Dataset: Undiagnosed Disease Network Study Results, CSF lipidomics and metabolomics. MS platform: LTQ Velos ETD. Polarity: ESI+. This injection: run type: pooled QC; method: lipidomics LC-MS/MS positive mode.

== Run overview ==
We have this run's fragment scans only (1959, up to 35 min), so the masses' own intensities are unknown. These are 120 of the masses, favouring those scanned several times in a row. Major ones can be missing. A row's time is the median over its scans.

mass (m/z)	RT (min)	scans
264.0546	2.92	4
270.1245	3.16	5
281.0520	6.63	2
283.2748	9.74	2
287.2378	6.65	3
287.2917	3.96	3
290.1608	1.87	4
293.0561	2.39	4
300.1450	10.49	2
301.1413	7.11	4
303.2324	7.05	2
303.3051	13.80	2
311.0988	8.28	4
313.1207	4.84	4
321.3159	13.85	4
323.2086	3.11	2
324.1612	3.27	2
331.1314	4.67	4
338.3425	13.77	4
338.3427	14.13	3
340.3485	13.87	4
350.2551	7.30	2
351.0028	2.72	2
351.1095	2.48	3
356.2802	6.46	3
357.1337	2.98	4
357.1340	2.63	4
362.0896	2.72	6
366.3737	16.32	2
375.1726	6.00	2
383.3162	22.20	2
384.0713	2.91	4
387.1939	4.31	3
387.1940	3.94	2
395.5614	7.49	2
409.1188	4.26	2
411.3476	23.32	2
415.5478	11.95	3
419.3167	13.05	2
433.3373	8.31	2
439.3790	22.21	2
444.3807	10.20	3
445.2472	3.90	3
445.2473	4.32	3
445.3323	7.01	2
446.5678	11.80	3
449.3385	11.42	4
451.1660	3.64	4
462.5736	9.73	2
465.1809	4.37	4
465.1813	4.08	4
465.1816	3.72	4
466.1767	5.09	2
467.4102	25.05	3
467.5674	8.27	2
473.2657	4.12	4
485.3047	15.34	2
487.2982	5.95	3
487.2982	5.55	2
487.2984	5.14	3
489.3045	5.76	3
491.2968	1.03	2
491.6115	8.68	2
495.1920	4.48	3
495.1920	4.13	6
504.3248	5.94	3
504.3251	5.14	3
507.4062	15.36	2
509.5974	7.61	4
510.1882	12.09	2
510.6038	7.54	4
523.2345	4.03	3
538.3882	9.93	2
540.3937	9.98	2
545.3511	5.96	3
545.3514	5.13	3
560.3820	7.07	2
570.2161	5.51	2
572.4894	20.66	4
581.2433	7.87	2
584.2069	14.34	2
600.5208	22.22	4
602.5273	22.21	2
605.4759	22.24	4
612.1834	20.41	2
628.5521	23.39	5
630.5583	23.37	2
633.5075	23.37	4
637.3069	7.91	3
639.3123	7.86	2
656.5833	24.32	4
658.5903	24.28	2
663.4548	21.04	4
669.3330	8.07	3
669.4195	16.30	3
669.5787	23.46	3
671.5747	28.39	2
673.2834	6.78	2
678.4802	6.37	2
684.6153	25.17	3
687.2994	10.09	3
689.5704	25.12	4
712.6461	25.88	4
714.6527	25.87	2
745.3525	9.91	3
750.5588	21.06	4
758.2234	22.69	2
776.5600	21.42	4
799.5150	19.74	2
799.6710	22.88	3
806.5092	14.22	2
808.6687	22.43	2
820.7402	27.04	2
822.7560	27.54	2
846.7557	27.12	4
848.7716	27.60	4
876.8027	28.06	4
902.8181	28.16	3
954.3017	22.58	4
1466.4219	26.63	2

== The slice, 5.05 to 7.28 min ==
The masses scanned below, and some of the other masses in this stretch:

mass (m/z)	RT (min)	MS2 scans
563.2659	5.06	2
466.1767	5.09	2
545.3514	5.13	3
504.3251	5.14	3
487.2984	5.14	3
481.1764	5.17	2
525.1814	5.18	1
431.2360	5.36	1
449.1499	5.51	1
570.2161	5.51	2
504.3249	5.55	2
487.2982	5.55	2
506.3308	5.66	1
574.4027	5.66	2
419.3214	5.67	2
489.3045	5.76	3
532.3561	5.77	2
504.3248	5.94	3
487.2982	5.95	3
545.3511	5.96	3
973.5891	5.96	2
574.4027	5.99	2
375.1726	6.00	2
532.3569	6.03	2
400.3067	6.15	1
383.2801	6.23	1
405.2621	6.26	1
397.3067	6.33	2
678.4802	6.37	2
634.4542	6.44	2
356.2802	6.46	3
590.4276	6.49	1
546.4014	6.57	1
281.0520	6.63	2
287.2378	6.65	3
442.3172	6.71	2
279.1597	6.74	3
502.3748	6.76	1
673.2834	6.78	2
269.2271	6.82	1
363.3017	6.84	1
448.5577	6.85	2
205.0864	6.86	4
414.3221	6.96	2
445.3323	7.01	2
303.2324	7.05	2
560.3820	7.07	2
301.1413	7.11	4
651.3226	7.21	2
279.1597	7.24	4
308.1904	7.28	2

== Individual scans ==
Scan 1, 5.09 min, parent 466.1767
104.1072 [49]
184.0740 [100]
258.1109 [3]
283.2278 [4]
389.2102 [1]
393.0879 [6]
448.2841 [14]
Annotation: By mass alone: 104.1072 C5H14NO+. Possible markers: 104.1072 (choline). Tentative formulas, best first: C19H34NO8P2+ 0.15.

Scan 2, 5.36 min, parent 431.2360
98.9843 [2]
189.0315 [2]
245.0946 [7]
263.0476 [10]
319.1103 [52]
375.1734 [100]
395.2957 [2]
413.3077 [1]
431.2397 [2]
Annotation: Neutral losses: C4H8 to 375.1734. Tentative formulas, best first: C25H36O4P+ 0.21.

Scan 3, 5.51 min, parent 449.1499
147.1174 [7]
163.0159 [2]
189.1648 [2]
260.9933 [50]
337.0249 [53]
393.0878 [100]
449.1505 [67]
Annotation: Neutral losses: C4H8 to 393.0878. By mass alone: 147.1174 C11H15+. Tentative formulas, best first: C19H31O8P2+ 0.47; C24H27NaO5P+ 0.12.

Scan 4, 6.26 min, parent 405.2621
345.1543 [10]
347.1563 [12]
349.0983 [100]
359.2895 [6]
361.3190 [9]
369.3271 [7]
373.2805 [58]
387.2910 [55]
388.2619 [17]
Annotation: The ion is C22H38NaO5+. Another ion of the same compound would help confirm this.

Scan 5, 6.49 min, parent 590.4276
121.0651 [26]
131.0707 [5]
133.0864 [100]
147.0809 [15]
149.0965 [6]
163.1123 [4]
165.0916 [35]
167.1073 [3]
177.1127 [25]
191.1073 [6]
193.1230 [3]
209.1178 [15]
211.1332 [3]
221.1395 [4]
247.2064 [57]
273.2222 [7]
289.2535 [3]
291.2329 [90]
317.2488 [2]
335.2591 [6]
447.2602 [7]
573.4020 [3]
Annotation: Tentatively CCCCCCCCCc1ccc(OCCOCCOCCOCCOCCOCCOCCOCCO)cc1 or a related isomer (C31H56O9, [M+NH4]+). (p = 0.52).
Fragment ions:
  447.2602 = C22H39O9+
  291.2329 = C19H31O2+
  273.2222 = C19H29O+
  247.2064 = C17H27O+
  209.1178 = C12H17O3+
  191.1073 = C12H15O2+
  165.0916 = C10H13O2+
  149.0965 = C10H13O+
  147.0809 = C10H11O+
  131.0707 = C6H11O3+
  121.0651 = C8H9O+
Chance of each structure for C31H56O9 [M+NH4]+:
  0.32 CCCCCCCCCc1ccc(OCCOCCOCCOCCOCCOCCOCCOCCO)cc1
  0.06 CCCCCCC(C)(C)c1ccc(OCCOCCOCCOCCOCCOCCOCCOCCO)cc1
  0.04 CCC(C)CCC(CC)c1ccc(OCCOCCOCCOCCOCCOCCOCCOCCO)cc1
  0.04 CCCCC(CCCC)c1ccc(OCCOCCOCCOCCOCCOCCOCCOCCO)cc1
  0.03 CCCCCC(C)(CC)c1ccc(OCCOCCOCCOCCOCCOCCOCCOCCO)cc1
  0.51 not listed

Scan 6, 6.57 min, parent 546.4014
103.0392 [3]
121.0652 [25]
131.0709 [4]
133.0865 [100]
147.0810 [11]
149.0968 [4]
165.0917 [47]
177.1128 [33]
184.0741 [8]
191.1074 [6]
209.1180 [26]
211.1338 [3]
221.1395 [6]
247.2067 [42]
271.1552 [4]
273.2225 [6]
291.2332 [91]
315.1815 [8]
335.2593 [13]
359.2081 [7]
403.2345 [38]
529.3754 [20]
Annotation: Tentatively CCCCCCCCCc1ccc(OCCOCCOCCOCCOCCOCCOCCO)cc1 or a related isomer (C29H52O8, [M+NH4]+). (p = 0.51).
Fragment ions:
  529.3754 = C29H53O8+ (loss of NH3)
  403.2345 = C20H35O8+
  359.2081 = C18H31O7+
  315.1815 = C16H27O6+
  291.2332 = C19H31O2+
  273.2225 = C19H29O+
  247.2067 = C17H27O+
  209.1180 = C12H17O3+
  191.1074 = C12H15O2+
  165.0917 = C10H13O2+
  147.0810 = C10H11O+
  121.0652 = C8H9O+
Chance of each structure for C29H52O8 [M+NH4]+:
  0.21 CCCCCCCCCc1ccc(OCCOCCOCCOCCOCCOCCOCCO)cc1
  0.17 CCCCCCC(C)(C)c1ccc(OCCOCCOCCOCCOCCOCCOCCO)cc1
  0.62 not listed

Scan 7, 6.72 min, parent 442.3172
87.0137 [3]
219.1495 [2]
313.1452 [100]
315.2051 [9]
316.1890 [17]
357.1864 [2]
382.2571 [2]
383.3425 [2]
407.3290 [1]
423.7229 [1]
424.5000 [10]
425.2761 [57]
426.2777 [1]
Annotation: The ion is C24H44NO6+. This scan alone may not settle the call. Much of the strong signal is not assigned to this ion.

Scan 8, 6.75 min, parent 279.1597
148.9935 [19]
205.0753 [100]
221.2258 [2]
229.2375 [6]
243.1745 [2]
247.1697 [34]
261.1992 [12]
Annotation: The ion is C16H23O4+. This scan alone may not settle the call. Much of the strong signal is not assigned to this ion.

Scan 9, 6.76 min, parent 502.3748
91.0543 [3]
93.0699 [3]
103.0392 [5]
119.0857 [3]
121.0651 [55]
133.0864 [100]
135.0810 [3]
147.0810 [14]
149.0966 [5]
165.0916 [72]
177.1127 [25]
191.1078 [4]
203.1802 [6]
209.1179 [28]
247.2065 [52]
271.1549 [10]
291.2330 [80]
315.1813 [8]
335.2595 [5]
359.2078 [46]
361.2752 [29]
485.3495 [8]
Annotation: Tentatively CCCCCCCCCc1ccc(OCCOCCOCCOCCOCCOCCO)cc1 or a related isomer (C27H48O7, [M+NH4]+). (p = 0.51). Class: Benzene and substituted derivatives.
Fragment ions:
  485.3495 = C27H49O7+ (loss of NH3)
  359.2078 = C18H31O7+
  315.1813 = C16H27O6+
  271.1549 = C14H23O5+
  247.2065 = C17H27O+
  209.1179 = C12H17O3+
  203.1802 = C15H23+
  191.1078 = C12H15O2+
  165.0916 = C10H13O2+
  149.0966 = C10H13O+
  147.0810 = C10H11O+
  121.0651 = C8H9O+
  103.0392 = C4H7O3+
Chance of each structure for C27H48O7 [M+NH4]+:
  0.37 CCCCCCCCCc1ccc(OCCOCCOCCOCCOCCOCCO)cc1
  0.29 CCCCCCC(C)(C)c1ccc(OCCOCCOCCOCCOCCOCCO)cc1
  0.04 CCC(C)CCC(CC)c1ccc(OCCOCCOCCOCCOCCOCCO)cc1
  0.30 not listed

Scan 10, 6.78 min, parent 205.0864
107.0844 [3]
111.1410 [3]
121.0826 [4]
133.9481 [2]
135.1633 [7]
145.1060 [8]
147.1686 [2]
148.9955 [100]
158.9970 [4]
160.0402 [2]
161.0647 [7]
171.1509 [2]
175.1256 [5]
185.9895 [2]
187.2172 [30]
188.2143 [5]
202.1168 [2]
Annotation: Best ion formula, uncertain: C12H13O3+. This scan alone may not settle the call. Much of the strong signal is not assigned to this ion.

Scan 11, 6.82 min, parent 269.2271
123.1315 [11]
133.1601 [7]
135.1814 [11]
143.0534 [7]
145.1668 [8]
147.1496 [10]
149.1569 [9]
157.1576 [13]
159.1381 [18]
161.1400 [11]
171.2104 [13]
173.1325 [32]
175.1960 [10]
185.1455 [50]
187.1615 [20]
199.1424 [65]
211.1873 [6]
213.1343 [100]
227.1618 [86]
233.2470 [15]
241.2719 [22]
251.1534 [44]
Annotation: By mass alone: 173.1325 C13H17+.

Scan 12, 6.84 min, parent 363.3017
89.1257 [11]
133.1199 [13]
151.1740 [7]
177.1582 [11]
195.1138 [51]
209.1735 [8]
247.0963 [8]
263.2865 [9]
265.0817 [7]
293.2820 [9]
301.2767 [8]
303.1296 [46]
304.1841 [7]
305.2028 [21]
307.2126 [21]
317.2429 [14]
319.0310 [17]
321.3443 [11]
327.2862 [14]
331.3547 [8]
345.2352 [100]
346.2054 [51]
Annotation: Best ion formula, uncertain: C22H39N2O2+. This scan alone may not settle the call. Much of the strong signal is not assigned to this ion.

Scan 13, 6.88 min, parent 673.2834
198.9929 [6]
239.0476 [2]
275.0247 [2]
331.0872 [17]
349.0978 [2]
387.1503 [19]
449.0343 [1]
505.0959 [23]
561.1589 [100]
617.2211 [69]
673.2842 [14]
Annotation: Neutral losses: C4H8 to 617.2211. Tentative formulas, best first: C33H46NaO13+ 0.23.

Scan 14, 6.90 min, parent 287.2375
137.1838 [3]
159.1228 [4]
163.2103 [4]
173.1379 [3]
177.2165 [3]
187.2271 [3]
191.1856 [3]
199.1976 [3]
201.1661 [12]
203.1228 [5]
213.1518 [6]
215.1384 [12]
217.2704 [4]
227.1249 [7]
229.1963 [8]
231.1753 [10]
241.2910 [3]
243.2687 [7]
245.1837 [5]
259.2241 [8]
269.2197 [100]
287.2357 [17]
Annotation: Best ion formula, uncertain: C20H31O+. This scan alone may not settle the call. Much of the strong signal is not assigned to this ion.

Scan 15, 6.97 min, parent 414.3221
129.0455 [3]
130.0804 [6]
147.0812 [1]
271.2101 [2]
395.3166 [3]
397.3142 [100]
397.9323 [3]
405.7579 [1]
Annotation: Best ion formula, uncertain: C23H44NO5+. This scan alone may not settle the call. Much of the strong signal is not assigned to this ion.

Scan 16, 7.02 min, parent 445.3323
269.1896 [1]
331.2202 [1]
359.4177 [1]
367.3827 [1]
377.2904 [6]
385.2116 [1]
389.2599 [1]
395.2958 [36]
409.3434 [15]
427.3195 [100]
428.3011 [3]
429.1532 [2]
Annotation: The ion is C28H45O4+. This scan alone may not settle the call.

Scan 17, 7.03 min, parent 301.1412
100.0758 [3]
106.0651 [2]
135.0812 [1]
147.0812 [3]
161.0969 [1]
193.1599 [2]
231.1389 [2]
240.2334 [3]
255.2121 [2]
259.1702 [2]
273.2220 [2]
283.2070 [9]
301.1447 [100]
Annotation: The ion is C16H22NaO4+. Another ion of the same compound would help confirm this.

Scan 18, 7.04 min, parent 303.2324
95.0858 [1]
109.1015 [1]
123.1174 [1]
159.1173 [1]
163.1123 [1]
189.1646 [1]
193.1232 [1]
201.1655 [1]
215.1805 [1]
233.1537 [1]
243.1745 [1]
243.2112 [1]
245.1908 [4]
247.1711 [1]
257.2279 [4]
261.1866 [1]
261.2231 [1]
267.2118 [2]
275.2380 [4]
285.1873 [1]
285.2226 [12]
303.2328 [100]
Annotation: The ion is C20H31O2+. This scan alone may not settle the call. (p = 0.95).
Fragment ions:
  303.2328 = C20H31O2+ (precursor)
  285.2226 = C20H29O+ (loss of H2O)
  275.2380 = C19H31O+ (loss of CO)
  267.2118 = C20H27+ (loss of 2 H2O)
  261.2231 = C18H29O+ (loss of C2H2O)
  261.1866 = C17H25O2+ (loss of C3H6)
  257.2279 = C19H29+ (loss of CH2O2)
  245.1908 = C17H25O+ (loss of C3H6O)
  243.2112 = C18H27+ (loss of C2H4O2)
  243.1745 = C17H23O+ (loss of C3H8O)
  233.1537 = C15H21O2+ (loss of C5H10)
  215.1805 = C16H23+ (loss of C4H8O2)
  193.1232 = C12H17O2+
  189.1646 = C14H21+
  163.1123 = C11H15O+
  159.1173 = C12H15+
  123.1174 = C9H15+
  109.1015 = C8H13+
  95.0858 = C7H11+

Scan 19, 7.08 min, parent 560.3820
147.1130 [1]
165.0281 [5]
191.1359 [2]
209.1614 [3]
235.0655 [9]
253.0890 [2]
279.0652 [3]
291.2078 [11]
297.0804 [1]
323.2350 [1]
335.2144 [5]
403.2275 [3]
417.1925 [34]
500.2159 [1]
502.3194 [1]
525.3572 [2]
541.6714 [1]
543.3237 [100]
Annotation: Best ion formula, uncertain: C29H54NO9+. This scan alone may not settle the call. Much of the strong signal is not assigned to this ion.

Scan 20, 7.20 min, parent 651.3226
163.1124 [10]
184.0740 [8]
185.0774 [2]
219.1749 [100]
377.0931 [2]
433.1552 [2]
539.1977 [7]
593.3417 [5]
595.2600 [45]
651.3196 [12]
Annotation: Neutral losses: C4H8 to 595.2600. Tentative formulas, best first: C30H51O15+ 0.66. The first would be C30H50O15 as [M+H]+. Assuming C30H51O15+: assigned ions: 595.2600 C26H43O15+, 539.1977 C22H35O15+, 219.1749 C15H23O+, 163.1124 C11H15O+.

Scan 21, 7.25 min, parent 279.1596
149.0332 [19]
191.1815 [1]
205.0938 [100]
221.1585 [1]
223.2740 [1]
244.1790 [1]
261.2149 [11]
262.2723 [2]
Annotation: Ion C16H23O4+, likely [M+H]+ of C16H22O4; structure open. Much of the strong signal is not assigned to this ion.

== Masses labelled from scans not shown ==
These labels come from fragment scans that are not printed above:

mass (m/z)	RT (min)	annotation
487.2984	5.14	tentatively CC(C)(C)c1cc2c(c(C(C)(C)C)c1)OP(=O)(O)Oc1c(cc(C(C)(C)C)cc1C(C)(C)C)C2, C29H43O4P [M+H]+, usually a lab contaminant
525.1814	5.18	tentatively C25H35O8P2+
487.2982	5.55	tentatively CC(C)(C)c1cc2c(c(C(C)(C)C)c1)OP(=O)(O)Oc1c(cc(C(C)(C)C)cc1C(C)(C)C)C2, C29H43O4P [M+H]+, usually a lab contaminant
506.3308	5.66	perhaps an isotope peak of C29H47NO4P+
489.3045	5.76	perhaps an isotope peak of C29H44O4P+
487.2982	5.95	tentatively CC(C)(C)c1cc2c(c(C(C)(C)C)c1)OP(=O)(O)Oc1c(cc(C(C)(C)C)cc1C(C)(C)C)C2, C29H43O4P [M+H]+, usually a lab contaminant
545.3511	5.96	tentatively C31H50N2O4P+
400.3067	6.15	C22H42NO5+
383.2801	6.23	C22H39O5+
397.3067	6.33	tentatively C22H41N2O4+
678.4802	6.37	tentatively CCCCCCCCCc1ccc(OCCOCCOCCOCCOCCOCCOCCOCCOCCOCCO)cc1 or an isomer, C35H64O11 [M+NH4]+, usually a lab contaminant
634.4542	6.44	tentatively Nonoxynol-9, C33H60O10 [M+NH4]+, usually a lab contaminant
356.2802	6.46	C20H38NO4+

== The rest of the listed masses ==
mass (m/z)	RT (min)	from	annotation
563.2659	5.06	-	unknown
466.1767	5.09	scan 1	unknown
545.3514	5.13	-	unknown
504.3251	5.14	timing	probably [M+NH4]+ of the molecule that gives 487.2984 (C29H43O4P), usually a lab contaminant
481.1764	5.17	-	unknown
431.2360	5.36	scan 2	unknown
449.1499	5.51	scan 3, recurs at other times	unknown (perhaps background, or a peak's tail)
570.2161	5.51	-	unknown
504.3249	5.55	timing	probably [M+NH4]+ of the molecule that gives 487.2982 (C29H43O4P), usually a lab contaminant
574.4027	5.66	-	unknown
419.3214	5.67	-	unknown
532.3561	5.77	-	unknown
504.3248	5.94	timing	probably [M+NH4]+ of the molecule that gives 487.2982 (C29H43O4P), usually a lab contaminant
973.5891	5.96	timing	probably [2M+H]+ of the molecule that gives 487.2982 (C29H43O4P), usually a lab contaminant
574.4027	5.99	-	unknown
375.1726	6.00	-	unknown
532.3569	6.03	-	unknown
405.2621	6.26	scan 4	probably C22H38NaO5+
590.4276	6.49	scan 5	tentatively CCCCCCCCCc1ccc(OCCOCCOCCOCCOCCOCCOCCOCCO)cc1 or an isomer, C31H56O9 [M+NH4]+, usually a lab contaminant
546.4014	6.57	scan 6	tentatively CCCCCCCCCc1ccc(OCCOCCOCCOCCOCCOCCOCCO)cc1 or an isomer, C29H52O8 [M+NH4]+, usually a lab contaminant
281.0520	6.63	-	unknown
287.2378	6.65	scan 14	tentatively C20H31O+ (the spectrum may be mixed)
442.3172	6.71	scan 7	probably C24H44NO6+ (the spectrum may be mixed)
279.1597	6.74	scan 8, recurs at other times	probably C16H23O4+ (the spectrum may be mixed) (perhaps background, or a peak's tail)
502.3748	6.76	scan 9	tentatively CCCCCCCCCc1ccc(OCCOCCOCCOCCOCCOCCO)cc1 or an isomer, C27H48O7 [M+NH4]+, usually a lab contaminant
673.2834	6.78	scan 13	unknown
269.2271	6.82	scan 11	unknown
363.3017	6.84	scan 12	tentatively C22H39N2O2+ (the spectrum may be mixed)
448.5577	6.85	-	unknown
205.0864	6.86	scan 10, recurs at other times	tentatively C12H13O3+ (the spectrum may be mixed) (perhaps background, or a peak's tail)
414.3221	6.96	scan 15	tentatively C23H44NO5+ (the spectrum may be mixed), in a PEG-type series, so probably a contaminant
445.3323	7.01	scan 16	probably C28H45O4+
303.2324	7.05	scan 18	probably C20H31O2+
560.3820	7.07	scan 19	tentatively C29H54NO9+ (the spectrum may be mixed)
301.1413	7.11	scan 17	probably C16H22NaO4+
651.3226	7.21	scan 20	unknown
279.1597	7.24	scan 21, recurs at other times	probably C16H22O4 [M+H]+ (the spectrum may be mixed) (perhaps background, or a peak's tail)
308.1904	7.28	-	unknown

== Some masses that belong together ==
- At 5.14 min, 2 masses probably come from one molecule, tentatively CC(C)(C)c1cc2c(c(C(C)(C)C)c1)OP(=O)(O)Oc1c(cc(C(C)(C)C)cc1C(C)(C)C)C2 (C29H43O4P), usually a lab contaminant: 487.2984 [M+H]+ and 504.3251 [M+NH4]+.
- At 5.55 min, 2 masses probably come from one molecule, tentatively CC(C)(C)c1cc2c(c(C(C)(C)C)c1)OP(=O)(O)Oc1c(cc(C(C)(C)C)cc1C(C)(C)C)C2 (C29H43O4P), usually a lab contaminant: 487.2982 [M+H]+ and 504.3249 [M+NH4]+.
- At 5.95 min, 3 masses probably come from one molecule, tentatively CC(C)(C)c1cc2c(c(C(C)(C)C)c1)OP(=O)(O)Oc1c(cc(C(C)(C)C)cc1C(C)(C)C)C2 (C29H43O4P), usually a lab contaminant: 487.2982 [M+H]+, 504.3248 [M+NH4]+ and 973.5891 [2M+H]+.